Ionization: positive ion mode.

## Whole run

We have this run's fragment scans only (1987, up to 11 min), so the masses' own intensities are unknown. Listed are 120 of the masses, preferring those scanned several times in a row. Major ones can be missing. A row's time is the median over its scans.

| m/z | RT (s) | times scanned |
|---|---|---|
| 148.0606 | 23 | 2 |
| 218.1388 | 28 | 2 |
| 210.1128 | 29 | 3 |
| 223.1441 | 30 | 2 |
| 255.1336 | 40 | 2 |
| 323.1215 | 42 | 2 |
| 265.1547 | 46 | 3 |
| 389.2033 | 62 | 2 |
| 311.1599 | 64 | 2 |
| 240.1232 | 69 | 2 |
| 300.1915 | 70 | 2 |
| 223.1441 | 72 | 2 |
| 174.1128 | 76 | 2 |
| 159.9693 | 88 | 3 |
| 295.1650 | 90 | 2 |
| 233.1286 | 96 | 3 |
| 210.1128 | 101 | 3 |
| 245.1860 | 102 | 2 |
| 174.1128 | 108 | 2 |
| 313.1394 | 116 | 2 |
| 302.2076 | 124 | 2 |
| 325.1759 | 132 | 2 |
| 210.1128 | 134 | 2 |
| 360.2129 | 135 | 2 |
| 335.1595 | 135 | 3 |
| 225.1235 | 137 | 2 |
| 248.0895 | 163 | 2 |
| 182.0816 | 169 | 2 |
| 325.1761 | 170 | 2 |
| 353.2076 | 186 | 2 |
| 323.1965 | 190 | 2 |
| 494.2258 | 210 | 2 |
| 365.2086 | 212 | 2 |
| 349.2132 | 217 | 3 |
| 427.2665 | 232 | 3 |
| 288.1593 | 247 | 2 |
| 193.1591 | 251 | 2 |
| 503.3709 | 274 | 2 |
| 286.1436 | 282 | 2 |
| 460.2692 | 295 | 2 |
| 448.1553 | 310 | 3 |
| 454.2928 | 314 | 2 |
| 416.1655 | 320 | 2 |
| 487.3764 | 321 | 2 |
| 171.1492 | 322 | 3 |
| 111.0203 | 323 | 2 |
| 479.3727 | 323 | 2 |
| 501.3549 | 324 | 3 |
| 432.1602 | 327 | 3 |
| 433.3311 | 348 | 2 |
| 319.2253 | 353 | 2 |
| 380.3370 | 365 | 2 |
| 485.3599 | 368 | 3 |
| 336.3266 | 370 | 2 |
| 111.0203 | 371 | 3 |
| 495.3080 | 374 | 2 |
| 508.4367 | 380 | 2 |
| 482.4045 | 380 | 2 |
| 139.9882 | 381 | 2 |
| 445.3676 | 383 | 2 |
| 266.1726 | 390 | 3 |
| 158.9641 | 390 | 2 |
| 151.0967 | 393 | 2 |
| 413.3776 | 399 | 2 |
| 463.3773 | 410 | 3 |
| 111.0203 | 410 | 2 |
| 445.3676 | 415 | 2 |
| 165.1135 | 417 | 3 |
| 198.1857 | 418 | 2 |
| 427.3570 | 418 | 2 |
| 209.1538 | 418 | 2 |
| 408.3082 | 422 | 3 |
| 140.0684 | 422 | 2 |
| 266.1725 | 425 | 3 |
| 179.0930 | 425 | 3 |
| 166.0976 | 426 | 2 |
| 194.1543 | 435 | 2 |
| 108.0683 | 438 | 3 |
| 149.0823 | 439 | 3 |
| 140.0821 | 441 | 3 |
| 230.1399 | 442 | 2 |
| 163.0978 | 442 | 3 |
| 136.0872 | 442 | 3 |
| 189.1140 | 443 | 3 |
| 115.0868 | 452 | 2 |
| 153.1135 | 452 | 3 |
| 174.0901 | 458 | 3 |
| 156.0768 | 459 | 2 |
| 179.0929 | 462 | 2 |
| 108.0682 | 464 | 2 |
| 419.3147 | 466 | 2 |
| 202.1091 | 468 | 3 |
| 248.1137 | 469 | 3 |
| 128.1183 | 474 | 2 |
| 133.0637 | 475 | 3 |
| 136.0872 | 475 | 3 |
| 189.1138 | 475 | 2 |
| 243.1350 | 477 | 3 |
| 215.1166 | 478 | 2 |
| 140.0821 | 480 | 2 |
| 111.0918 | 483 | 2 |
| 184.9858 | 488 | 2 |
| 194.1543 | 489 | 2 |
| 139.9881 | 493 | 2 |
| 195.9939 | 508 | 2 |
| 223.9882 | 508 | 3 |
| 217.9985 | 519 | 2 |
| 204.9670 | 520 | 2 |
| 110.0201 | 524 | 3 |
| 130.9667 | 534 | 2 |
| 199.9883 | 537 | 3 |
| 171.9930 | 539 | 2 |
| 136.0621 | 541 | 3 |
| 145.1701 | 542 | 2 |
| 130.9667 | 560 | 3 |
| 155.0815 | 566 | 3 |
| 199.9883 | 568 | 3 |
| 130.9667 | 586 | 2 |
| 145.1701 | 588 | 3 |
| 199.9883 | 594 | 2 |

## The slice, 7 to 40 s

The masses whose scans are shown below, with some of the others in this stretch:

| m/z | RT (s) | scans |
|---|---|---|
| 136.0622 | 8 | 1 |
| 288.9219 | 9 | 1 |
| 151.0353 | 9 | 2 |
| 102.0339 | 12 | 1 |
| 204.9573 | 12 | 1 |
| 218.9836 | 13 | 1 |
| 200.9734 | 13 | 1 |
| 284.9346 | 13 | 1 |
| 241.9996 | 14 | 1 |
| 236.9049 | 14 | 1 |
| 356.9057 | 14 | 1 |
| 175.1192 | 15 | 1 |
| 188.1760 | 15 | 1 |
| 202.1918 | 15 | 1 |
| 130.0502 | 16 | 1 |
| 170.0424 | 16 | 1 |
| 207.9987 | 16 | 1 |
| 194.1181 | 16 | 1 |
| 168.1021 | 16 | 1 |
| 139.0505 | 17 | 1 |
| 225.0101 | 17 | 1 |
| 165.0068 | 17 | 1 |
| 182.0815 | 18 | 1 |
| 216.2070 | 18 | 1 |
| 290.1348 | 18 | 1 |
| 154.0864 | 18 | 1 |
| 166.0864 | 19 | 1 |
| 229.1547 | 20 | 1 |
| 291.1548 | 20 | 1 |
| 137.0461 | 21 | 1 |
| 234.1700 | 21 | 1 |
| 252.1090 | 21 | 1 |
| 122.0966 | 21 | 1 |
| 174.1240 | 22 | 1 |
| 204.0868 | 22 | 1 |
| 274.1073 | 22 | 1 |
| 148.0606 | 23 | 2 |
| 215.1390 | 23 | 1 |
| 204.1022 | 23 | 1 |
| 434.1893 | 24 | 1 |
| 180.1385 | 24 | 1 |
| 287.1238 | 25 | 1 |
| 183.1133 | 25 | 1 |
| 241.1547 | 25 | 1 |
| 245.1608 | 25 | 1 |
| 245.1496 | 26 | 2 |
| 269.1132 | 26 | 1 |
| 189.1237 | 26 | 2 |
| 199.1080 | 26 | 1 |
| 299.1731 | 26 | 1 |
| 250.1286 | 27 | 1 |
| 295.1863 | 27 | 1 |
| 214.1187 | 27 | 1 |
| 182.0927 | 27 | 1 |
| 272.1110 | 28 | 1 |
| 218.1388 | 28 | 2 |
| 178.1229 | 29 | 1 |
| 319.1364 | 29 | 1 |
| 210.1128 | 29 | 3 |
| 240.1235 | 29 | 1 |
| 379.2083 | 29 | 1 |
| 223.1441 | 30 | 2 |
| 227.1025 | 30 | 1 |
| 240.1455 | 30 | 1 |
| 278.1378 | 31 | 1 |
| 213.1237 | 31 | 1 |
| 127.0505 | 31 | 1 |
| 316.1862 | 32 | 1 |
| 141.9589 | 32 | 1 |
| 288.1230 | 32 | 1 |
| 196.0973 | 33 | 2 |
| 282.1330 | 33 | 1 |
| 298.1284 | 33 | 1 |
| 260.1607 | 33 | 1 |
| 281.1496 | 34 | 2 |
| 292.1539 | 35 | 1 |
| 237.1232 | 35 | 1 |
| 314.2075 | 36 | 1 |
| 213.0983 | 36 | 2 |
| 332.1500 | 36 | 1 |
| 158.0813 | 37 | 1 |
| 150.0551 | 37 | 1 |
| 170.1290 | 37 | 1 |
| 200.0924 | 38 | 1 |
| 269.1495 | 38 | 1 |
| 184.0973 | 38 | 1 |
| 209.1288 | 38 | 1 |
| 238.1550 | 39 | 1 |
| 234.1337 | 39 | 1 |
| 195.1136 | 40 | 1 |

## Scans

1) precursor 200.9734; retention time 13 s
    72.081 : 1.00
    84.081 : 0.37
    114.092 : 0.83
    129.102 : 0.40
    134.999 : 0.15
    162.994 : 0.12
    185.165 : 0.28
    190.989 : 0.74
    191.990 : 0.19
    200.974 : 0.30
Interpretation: Not annotated.

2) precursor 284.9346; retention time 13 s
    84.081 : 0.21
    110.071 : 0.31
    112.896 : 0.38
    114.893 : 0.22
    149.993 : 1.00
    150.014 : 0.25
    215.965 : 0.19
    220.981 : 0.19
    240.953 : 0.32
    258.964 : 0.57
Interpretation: Likely inorganic or metal-containing ion. This scan alone may not settle the call.

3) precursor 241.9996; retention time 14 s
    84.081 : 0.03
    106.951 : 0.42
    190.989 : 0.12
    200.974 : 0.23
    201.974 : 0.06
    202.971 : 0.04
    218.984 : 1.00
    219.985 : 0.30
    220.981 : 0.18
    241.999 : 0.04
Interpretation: Likely inorganic or metal-containing ion.

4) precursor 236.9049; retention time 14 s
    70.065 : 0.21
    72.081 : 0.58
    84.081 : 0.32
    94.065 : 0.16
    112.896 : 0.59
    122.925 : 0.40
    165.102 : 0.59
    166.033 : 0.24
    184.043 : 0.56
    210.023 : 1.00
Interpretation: Unknown.

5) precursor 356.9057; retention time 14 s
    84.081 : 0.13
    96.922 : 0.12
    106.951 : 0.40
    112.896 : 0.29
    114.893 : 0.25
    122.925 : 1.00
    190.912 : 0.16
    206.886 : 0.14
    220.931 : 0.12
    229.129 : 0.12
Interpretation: Likely inorganic or metal-containing ion.

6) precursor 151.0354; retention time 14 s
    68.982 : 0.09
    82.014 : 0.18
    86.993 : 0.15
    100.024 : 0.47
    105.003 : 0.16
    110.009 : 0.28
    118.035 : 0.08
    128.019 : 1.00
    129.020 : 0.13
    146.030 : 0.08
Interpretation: Probably not a sample metabolite as such: magnesium adduct ion, MgC5H7N2O2+.

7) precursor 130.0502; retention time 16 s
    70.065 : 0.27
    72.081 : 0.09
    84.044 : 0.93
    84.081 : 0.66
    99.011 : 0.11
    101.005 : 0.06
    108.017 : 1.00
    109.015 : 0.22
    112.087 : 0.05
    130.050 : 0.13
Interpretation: The ion is C5H8NO3+.

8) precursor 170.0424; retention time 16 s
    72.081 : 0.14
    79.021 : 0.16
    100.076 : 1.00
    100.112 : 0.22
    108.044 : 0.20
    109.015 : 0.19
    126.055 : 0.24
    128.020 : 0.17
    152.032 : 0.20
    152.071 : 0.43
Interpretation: Best ion formula, uncertain: C5H9NNaO4+. This scan alone may not settle the call. Much of the strong signal is not assigned to this ion.

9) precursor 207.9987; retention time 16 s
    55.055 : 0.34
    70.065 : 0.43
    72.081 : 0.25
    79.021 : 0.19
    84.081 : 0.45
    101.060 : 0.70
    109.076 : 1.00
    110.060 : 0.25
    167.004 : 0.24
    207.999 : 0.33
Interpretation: Unknown.

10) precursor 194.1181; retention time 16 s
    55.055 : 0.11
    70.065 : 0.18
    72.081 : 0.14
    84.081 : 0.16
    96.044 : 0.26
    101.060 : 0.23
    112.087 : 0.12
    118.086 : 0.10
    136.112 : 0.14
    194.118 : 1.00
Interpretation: Best ion formula, uncertain: C11H16NO2+.
Peaks: 194.118 = C11H16NO2+ (precursor); 136.112 = C9H14N+ (loss of C2H2O2); 118.086 = C5H12NO2+ (loss of C6H4); 101.060 = C5H9O2+ (loss of C6H7N); 96.044 = C5H6NO+ (loss of C6H10O); 84.081 = C5H10N+; 72.081 = C4H10N+; 70.065 = C4H8N+; 55.055 = C4H7+

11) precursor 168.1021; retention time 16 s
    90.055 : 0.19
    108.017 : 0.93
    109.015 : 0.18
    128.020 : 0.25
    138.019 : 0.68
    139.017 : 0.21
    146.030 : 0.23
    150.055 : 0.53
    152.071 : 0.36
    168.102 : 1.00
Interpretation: The ion is C9H14NO2+. This scan alone may not settle the call. Much of the strong signal is not assigned to this ion.

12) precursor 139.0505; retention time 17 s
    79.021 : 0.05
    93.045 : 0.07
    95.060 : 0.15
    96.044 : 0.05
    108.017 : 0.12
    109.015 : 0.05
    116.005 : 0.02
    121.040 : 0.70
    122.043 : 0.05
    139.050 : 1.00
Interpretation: Likely Urocanic acid, O=C(O)C=Cc1cnc[nH]1 (C6H6N2O2, [M+H]+). Likely class: Azoles.
Structure candidates for C6H6N2O2 [M+H]+, most likely first: Urocanic acid, O=C(O)C=Cc1cnc[nH]1 (0.88); something else (0.12)
Peaks: 139.050 = C6H7N2O2+ (precursor); 121.040 = C6H5N2O+ (loss of H2O); 96.044 = C5H6NO+ (loss of HNCO); 95.060 = C5H7N2+ (loss of CO2); 93.045 = C5H5N2+ (loss of CH2O2)

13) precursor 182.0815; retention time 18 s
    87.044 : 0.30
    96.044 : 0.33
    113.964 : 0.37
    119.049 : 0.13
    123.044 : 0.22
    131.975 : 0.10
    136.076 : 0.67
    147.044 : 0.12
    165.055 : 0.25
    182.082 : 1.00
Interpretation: [M+H]+ of C9H11NO3; best candidate, uncertain: Tyrosine, NC(Cc1ccc(O)cc1)C(=O)O.
Structure candidates for C9H11NO3 [M+H]+, most likely first: Tyrosine, NC(Cc1ccc(O)cc1)C(=O)O (0.67); something else (0.33)
Peaks: 182.082 = C9H12NO3+ (precursor); 165.055 = C9H9O3+ (loss of NH3); 147.044 = C9H7O2+ (loss of H2O + NH3); 136.076 = C8H10NO+ (loss of CH2O2); 123.044 = C7H7O2+ (loss of C2H5NO); 119.049 = C8H7O+ (loss of CH5NO2); 96.044 = C5H6NO+ (loss of C4H6O2); 87.044 = C4H7O2+ (loss of C5H5NO)

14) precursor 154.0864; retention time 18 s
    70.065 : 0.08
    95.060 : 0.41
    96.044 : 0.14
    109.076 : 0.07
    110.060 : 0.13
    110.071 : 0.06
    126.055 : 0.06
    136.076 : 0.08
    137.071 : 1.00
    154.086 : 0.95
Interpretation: Best ion formula, uncertain: C8H12NO2+.

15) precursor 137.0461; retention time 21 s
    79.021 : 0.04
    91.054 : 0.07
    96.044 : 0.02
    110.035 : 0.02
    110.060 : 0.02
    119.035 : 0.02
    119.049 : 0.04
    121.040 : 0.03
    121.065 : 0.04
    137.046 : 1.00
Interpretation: C5H5N4O+; most likely C5H4N4O as [M+H]+. No structure assigned.

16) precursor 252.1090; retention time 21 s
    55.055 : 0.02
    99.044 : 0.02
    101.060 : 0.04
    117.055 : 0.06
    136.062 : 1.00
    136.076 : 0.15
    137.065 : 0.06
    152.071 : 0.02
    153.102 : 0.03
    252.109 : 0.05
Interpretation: [M+H]+ of C10H13N5O3; best candidate, uncertain: Deoxyadenosine, Nc1ncnc2c1ncn2C1CC(O)C(CO)O1.
Structure candidates for C10H13N5O3 [M+H]+, most likely first: Deoxyadenosine, Nc1ncnc2c1ncn2C1CC(O)C(CO)O1 (0.54); 5'-deoxyadenosine, CC1OC(n2cnc3c(N)ncnc32)C(O)C1O (0.05); something else (0.41)
Peaks: 252.109 = C10H14N5O3+ (precursor); 136.076 = C8H10NO+; 136.062 = C5H6N5+; 117.055 = C5H9O3+

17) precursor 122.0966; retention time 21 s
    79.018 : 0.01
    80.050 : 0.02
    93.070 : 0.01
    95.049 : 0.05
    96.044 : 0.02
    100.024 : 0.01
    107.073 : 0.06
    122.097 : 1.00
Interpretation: C8H12N+; most likely C8H11N as [M+H]+. No structure assigned.
Peaks: 122.097 = C8H12N+ (precursor); 107.073 = C7H9N+•; 93.070 = C7H9+ (loss of CH3N); 80.050 = C5H6N+ (loss of C3H6)

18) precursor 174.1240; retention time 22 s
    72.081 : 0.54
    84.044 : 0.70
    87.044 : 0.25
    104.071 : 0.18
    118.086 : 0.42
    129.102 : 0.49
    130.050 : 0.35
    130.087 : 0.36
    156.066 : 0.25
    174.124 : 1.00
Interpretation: C7H16N3O2+; most likely C7H15N3O2 as [M+H]+. No structure assigned. Likely class: Carboxylic acids and derivatives.
Structure candidates for C7H15N3O2 [M+H]+, most likely first: CN=C(N)NC(C(=O)O)C(C)C (in silico) (0.05); CN=C(NC)NCCCC(=O)O (in silico) (0.04); NIO, CC(=N)NCCCC(N)C(=O)O (0.04); something else (0.87)
Peaks: 174.124 = C7H16N3O2+ (precursor); 130.087 = C6H12NO2+ (loss of CH4N2); 129.102 = C6H13N2O+ (loss of CH3NO); 118.086 = C5H12NO2+ (loss of C2H4N2); 104.071 = C4H10NO2+ (loss of C3H6N2); 87.044 = C4H7O2+ (loss of C3H9N3); 84.044 = C4H6NO+ (loss of C3H10N2O); 72.081 = C4H10N+

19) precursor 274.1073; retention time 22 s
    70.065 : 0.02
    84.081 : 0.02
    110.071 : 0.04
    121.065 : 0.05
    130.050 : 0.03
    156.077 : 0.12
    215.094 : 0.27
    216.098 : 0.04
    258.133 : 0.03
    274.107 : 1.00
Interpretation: Best ion formula, uncertain: C15H16NO4+. This scan alone may not settle the call.
Structure candidates for C15H15NO4 [M+H]+, most likely first: Zelandopam, Oc1ccc(C2CNCc3c2ccc(O)c3O)cc1O (0.18); something else (0.82)
Peaks: 274.107 = C15H16NO4+ (precursor); 215.094 = C13H13NO2+•; 130.050 = C5H8NO3+; 121.065 = C8H9O+; 84.081 = C5H10N+; 70.065 = C4H8N+

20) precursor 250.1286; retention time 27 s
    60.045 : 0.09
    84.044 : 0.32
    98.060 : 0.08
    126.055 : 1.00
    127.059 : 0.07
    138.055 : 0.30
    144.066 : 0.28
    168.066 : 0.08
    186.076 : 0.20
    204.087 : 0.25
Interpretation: Likely CCOC1OC(CO)C(O)C(O)C1NC(C)=O (C10H19NO6, [M+H]+).
Structure candidates for C10H19NO6 [M+H]+, most likely first: CCOC1OC(CO)C(O)C(O)C1NC(C)=O (0.70); something else (0.30)
Peaks: 204.087 = C8H14NO5+ HexNAc oxonium; 186.076 = C8H12NO4+; 168.066 = C8H10NO3+; 144.066 = C6H10NO3+; 138.055 = C7H8NO2+; 126.055 = C6H8NO2+; 98.060 = C5H8NO+; 84.044 = C4H6NO+; 60.045 = C2H6NO+

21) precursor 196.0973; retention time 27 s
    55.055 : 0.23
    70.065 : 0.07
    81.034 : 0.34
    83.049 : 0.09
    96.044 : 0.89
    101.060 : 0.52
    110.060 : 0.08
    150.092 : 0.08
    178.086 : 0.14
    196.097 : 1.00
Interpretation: C10H14NO3+; most likely C10H13NO3 as [M+H]+. No structure assigned.
Peaks: 196.097 = C10H14NO3+ (precursor); 178.086 = C10H12NO2+ (loss of H2O); 150.092 = C9H12NO+ (loss of CH2O2); 110.060 = C6H8NO+ (loss of C4H6O2); 101.060 = C5H9O2+ (loss of C5H5NO); 96.044 = C5H6NO+; 83.049 = C5H7O+; 81.034 = C5H5O+; 70.065 = C4H8N+; 55.055 = C4H7+

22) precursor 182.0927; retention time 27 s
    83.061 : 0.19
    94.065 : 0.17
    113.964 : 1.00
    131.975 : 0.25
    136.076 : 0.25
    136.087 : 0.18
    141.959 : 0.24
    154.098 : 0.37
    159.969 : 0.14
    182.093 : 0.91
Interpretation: Best ion formula, uncertain: C8H12N3O2+. This spectrum alone may not be enough to confirm it.

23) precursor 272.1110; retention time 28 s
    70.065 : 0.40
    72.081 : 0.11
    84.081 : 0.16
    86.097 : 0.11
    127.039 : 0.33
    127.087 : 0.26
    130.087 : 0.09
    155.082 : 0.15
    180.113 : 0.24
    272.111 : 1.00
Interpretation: Appears at about the same time as scan 20, and together they fit one molecule, C10H19NO6, as [M+H]+ there and [M+Na]+ here. From this scan alone: Small ions: 155.082 C7H11N2O2+, 130.087 C6H12NO2+, 127.087 C6H11N2O+, 86.097 C5H12N+, 84.081 C5H10N+, 72.081 C4H10N+, 70.065 C4H8N+. Often a marker: 86.097 (leucine or isoleucine immonium), 84.081 (lysine or pipecolate immonium), 70.065 (proline immonium); isomers are possible.

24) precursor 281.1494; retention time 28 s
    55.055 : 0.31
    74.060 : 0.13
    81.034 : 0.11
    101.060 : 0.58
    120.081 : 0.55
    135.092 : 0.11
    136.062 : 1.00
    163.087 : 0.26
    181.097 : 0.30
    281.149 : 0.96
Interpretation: The ion is C14H21N2O4+. This ion alone may not settle the call.
Peaks: 281.149 = C14H21N2O4+ (precursor); 181.097 = C9H13N2O2+; 163.087 = C9H11N2O+; 135.092 = C8H11N2+; 120.081 = C8H10N+; 101.060 = C5H9O2+; 81.034 = C5H5O+; 74.060 = C3H8NO+; 55.055 = C4H7+

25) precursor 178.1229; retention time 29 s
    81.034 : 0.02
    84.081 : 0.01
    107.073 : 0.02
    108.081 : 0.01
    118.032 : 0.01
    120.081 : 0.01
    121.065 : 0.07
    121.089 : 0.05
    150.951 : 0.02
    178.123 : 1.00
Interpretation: Best ion formula, uncertain: C11H16NO+.
Peaks: 178.123 = C11H16NO+ (precursor); 121.089 = C8H11N+•; 121.065 = C8H9O+ (loss of C3H7N); 120.081 = C8H10N+ (loss of C3H6O); 108.081 = C7H10N+ (loss of C4H6O); 107.073 = C7H9N+•; 84.081 = C5H10N+ (loss of C6H6O); 81.034 = C5H5O+ (loss of C6H11N)

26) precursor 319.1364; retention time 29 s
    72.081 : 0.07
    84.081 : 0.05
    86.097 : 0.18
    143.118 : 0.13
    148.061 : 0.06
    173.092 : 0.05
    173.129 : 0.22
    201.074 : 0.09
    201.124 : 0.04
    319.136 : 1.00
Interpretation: Small ions: 173.129 C8H17N2O2+, 173.092 C7H13N2O3+, 148.061 C5H10NO4+, 143.118 C7H15N2O+, 86.097 C5H12N+, 84.081 C5H10N+, 72.081 C4H10N+. Often a marker: 86.097 (leucine or isoleucine immonium), 84.081 (lysine or pipecolate immonium); isomers are possible. Candidate ion formulas, none certain: C10H19N6O6+, score 0.11.

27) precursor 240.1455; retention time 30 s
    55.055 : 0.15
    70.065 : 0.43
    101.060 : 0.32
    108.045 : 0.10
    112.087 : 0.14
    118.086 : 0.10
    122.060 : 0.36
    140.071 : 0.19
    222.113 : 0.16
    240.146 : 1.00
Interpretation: Candidate ion formulas, none certain: C10H18N5O2+, score 0.57. Under C10H18N5O2+: assigned ions: 140.071 C7H10NO2+, 122.060 C7H8NO+, 118.086 C5H12NO2+, 112.087 C5H10N3+, 108.045 C6H6NO+, 101.060 C5H9O2+, 70.065 C4H8N+, 55.055 C4H7+.

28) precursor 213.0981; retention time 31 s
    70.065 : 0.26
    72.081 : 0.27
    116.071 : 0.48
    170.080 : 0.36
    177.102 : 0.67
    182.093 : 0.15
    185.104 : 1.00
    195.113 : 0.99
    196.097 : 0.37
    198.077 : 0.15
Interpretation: Best ion formula, uncertain: C8H13N4O3+.
Structure candidates for C8H12N4O3 [M+H]+, most likely first: CN(C=O)c1c(N)n(C)c(=O)n(C)c1=O (0.39); something else (0.61)
Peaks: 185.104 = C7H13N4O2+ (loss of CO); 170.080 = C6H10N4O2+•; 116.071 = C5H10NO2+ (loss of C3H3N3O); 72.081 = C4H10N+; 70.065 = C4H8N+

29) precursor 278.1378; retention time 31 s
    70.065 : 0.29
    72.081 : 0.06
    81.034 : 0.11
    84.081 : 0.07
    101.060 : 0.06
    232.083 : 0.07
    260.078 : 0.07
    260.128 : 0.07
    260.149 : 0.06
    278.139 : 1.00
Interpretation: Best ion formula, uncertain: C15H20NO4+. This scan alone may not settle the call.
Peaks: 278.139 = C15H20NO4+ (precursor); 260.128 = C15H18NO3+ (loss of H2O); 101.060 = C5H9O2+; 84.081 = C5H10N+; 81.034 = C5H5O+; 72.081 = C4H10N+; 70.065 = C4H8N+

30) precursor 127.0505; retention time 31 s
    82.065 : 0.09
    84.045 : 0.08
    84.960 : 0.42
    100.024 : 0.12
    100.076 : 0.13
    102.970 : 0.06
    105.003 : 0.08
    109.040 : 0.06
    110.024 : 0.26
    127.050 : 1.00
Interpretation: Likely Thymine, Cc1cnc(O)nc1O (C5H6N2O2, [M+H]+).

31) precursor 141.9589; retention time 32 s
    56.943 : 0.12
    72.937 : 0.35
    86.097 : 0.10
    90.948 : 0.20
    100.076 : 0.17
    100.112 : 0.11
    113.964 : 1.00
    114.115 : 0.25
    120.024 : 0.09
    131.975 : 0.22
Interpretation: Likely inorganic or metal-containing ion.

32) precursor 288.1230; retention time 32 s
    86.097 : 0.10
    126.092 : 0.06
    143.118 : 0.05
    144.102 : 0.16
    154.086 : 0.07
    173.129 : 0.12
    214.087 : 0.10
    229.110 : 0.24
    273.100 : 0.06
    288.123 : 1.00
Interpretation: Best ion formula, uncertain: C16H18NO4+.
Peaks: 288.123 = C16H18NO4+ (precursor); 273.100 = C15H15NO4+•; 229.110 = C14H15NO2+•; 214.087 = C13H12NO2+ (loss of C3H6O2); 154.086 = C8H12NO2+; 126.092 = C7H12NO+; 86.097 = C5H12N+

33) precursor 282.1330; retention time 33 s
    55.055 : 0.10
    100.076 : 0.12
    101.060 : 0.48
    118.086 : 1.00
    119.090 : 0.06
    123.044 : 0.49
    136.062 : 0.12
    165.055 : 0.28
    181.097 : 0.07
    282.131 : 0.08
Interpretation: Best ion formula, uncertain: C14H20NO5+.
Structure candidates for C14H19NO5 [M+H]+, most likely first: CC(C)C(NC(=O)CCc1ccc(O)c(O)c1)C(=O)O (in silico) (0.11); something else (0.89)
Peaks: 282.131 = C14H20NO5+ (precursor); 165.055 = C9H9O3+; 123.044 = C7H7O2+; 118.086 = C5H12NO2+; 101.060 = C5H9O2+; 100.076 = C5H10NO+; 55.055 = C4H7+

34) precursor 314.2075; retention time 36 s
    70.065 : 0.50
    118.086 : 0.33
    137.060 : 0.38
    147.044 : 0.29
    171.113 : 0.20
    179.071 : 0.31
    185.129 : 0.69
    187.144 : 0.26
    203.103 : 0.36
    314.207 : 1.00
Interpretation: Best ion formula, uncertain: C15H28N3O4+. This ion alone may not settle the call.
Peaks: 314.207 = C15H28N3O4+ (precursor); 203.103 = C8H15N2O4+; 187.144 = C9H19N2O2+; 185.129 = C9H17N2O2+; 171.113 = C8H15N2O2+; 147.044 = C9H7O2+; 137.060 = C8H9O2+; 118.086 = C5H12NO2+; 70.065 = C4H8N+

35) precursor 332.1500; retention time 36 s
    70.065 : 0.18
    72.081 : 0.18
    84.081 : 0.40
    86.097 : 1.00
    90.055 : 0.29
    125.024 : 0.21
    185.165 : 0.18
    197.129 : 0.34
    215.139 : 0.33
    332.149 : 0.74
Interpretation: C18H22NO5+; most likely C18H21NO5 as [M+H]+. No structure assigned. This scan alone may not settle the call.
Peaks: 332.149 = C18H22NO5+ (precursor); 125.024 = C6H5O3+; 90.055 = C3H8NO2+; 86.097 = C5H12N+; 84.081 = C5H10N+; 72.081 = C4H10N+; 70.065 = C4H8N+

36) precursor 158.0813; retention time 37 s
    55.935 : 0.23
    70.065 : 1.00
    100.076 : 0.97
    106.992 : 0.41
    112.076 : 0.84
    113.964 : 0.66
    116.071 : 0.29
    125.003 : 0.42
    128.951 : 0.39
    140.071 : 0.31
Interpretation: C7H12NO3+; most likely C7H11NO3 as [M+H]+. No structure assigned.
Structure candidates for C7H11NO3 [M+H]+, most likely first: N-acetylproline, CC(=O)N1CCCC1C(=O)O (0.14); something else (0.86)
Peaks: 140.071 = C7H10NO2+ (loss of H2O); 116.071 = C5H10NO2+ (loss of C2H2O); 112.076 = C6H10NO+ (loss of CH2O2); 100.076 = C5H10NO+ (loss of C2H2O2); 70.065 = C4H8N+ (loss of C3H4O3)

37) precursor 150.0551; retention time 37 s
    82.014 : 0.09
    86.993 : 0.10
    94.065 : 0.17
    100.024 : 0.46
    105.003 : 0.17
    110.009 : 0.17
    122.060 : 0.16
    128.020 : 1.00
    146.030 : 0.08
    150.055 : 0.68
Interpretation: The ion is C8H8NO2+. This scan alone may not settle the call. Much of the strong signal is not assigned to this ion.

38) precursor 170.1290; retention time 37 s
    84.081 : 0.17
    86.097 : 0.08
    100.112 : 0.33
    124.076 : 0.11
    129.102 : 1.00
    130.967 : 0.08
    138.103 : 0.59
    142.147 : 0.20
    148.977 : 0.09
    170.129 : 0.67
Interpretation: Best ion formula, uncertain: C8H16N3O+.
Peaks: 170.129 = C8H16N3O+ (precursor); 138.103 = C7H12N3+ (loss of CH4O); 129.102 = C6H13N2O+ (loss of C2H3N); 124.076 = C7H10NO+ (loss of CH6N2); 100.112 = C6H14N+ (loss of C2H2N2O); 86.097 = C5H12N+ (loss of C3H4N2O); 84.081 = C5H10N+ (loss of C3H6N2O)

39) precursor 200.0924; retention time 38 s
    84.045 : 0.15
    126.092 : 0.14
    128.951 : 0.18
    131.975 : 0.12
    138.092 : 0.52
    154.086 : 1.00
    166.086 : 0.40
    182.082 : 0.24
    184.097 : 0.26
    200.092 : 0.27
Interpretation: Best ion formula, uncertain: C9H14NO4+. This scan alone may not settle the call.
Peaks: 200.092 = C9H14NO4+ (precursor); 182.082 = C9H12NO3+ (loss of H2O); 154.086 = C8H12NO2+ (loss of CH2O2); 138.092 = C8H12NO+ (loss of CH2O3); 126.092 = C7H12NO+ (loss of C2H2O3); 84.045 = C4H6NO+

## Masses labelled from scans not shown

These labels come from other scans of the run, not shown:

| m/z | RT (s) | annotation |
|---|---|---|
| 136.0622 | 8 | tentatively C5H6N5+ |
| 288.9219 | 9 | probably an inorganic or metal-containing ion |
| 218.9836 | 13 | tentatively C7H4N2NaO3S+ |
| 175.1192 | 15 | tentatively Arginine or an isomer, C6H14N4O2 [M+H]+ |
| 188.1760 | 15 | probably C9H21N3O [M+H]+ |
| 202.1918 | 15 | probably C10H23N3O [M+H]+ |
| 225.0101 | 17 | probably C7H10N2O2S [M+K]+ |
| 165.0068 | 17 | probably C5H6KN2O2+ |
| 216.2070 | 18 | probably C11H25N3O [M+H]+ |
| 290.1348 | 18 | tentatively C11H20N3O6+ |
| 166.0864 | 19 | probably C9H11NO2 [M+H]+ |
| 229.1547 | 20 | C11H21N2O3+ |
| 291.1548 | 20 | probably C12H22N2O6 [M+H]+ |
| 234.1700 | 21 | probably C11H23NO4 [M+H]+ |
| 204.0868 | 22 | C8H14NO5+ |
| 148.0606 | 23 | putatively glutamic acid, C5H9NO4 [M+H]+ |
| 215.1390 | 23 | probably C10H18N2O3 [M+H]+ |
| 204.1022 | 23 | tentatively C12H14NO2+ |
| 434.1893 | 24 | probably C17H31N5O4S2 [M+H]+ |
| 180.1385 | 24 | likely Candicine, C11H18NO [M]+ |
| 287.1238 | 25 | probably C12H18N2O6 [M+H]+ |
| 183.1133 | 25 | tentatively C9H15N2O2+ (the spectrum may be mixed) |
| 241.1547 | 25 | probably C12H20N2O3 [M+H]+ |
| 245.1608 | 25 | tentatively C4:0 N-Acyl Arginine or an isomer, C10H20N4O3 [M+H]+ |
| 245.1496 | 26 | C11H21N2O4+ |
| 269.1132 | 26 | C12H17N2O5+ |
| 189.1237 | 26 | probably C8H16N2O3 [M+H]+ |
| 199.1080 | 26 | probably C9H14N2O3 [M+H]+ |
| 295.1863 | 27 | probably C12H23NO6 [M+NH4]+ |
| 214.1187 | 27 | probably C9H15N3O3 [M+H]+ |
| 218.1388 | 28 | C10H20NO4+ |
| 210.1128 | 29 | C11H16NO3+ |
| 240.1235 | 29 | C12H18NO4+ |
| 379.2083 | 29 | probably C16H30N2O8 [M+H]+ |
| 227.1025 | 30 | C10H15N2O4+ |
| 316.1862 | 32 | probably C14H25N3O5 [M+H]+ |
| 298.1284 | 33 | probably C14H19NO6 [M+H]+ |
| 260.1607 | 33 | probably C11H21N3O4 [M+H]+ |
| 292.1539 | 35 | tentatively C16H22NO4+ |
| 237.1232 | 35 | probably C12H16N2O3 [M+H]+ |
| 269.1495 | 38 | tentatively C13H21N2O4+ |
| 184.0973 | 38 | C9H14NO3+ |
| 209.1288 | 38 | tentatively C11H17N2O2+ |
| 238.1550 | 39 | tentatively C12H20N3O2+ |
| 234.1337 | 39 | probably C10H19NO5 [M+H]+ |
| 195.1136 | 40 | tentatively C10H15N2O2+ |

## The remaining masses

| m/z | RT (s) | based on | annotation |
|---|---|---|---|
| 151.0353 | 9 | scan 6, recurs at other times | probably a magnesium adduct ion (perhaps background, or a peak's tail) |
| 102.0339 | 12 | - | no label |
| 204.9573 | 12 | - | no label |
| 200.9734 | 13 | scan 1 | no label |
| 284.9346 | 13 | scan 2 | probably an inorganic or metal-containing ion |
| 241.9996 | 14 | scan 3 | probably an inorganic or metal-containing ion |
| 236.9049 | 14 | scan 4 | no label |
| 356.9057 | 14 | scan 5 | probably an inorganic or metal-containing ion |
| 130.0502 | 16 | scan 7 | probably C5H8NO3+ |
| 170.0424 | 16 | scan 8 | tentatively C5H9NNaO4+ (the spectrum may be mixed) |
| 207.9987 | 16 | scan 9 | no label |
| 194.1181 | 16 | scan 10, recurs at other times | tentatively C11H16NO2+ (perhaps background, or a peak's tail) |
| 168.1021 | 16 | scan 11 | probably C9H14NO2+ (the spectrum may be mixed) |
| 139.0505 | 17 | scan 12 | likely Urocanic acid, C6H6N2O2 [M+H]+ |
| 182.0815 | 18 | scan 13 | tentatively Tyrosine, C9H11NO3 [M+H]+ |
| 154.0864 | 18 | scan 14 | tentatively C8H12NO2+ |
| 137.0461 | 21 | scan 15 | probably C5H4N4O [M+H]+ |
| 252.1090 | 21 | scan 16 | tentatively Deoxyadenosine, C10H13N5O3 [M+H]+ |
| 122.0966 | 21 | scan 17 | probably C8H11N [M+H]+ |
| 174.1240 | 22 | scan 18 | probably C7H15N3O2 [M+H]+ |
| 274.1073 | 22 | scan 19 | tentatively C15H16NO4+ |
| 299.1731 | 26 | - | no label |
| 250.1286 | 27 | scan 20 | likely CCOC1OC(CO)C(O)C(O)C1NC(C)=O, C10H19NO6 [M+H]+ |
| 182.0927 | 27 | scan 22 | tentatively C8H12N3O2+ |
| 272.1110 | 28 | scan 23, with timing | probably [M+Na]+ of the molecule that gives 250.1286 (likely CCOC1OC(CO)C(O)C(O)C1NC(C)=O) |
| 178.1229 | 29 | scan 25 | tentatively C11H16NO+ |
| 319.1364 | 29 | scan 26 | no label |
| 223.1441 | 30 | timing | probably [M+H-H2O]+ of the molecule that gives 241.1547 (C12H20N2O3) |
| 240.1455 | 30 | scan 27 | no label |
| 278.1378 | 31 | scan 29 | tentatively C15H20NO4+ |
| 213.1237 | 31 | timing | probably [M+NH4]+ of the molecule that gives 196.0973 (C10H13NO3) |
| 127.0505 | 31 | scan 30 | likely Thymine, C5H6N2O2 [M+H]+ |
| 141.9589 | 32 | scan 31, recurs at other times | probably an inorganic or metal-containing ion (perhaps background, or a peak's tail) |
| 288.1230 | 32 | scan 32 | tentatively C16H18NO4+ |
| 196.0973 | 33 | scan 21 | probably C10H13NO3 [M+H]+ |
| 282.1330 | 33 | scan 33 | tentatively C14H20NO5+ |
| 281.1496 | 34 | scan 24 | probably C14H21N2O4+ |
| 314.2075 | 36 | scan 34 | tentatively C15H28N3O4+ |
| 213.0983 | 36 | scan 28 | tentatively C8H13N4O3+ |
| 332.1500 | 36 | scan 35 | probably C18H21NO5 [M+H]+ |
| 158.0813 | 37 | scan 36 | probably C7H11NO3 [M+H]+ |
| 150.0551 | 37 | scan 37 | probably C8H8NO2+ (the spectrum may be mixed) |
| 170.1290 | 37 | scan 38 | tentatively C8H16N3O+ |
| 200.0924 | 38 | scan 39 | tentatively C9H14NO4+ |

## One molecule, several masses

- At 25 s, 2 masses probably come from one molecule, C12H20N2O3: 241.1547 [M+H]+ and 223.1441 [M+H-H2O]+.
- At 27 s, 2 masses probably come from one molecule, likely CCOC1OC(CO)C(O)C(O)C1NC(C)=O (C10H19NO6): 250.1286 [M+H]+ and 272.1110 [M+Na]+.
- At 33 s, 2 masses probably come from one molecule, C10H13NO3: 196.0973 [M+H]+ and 213.1237 [M+NH4]+.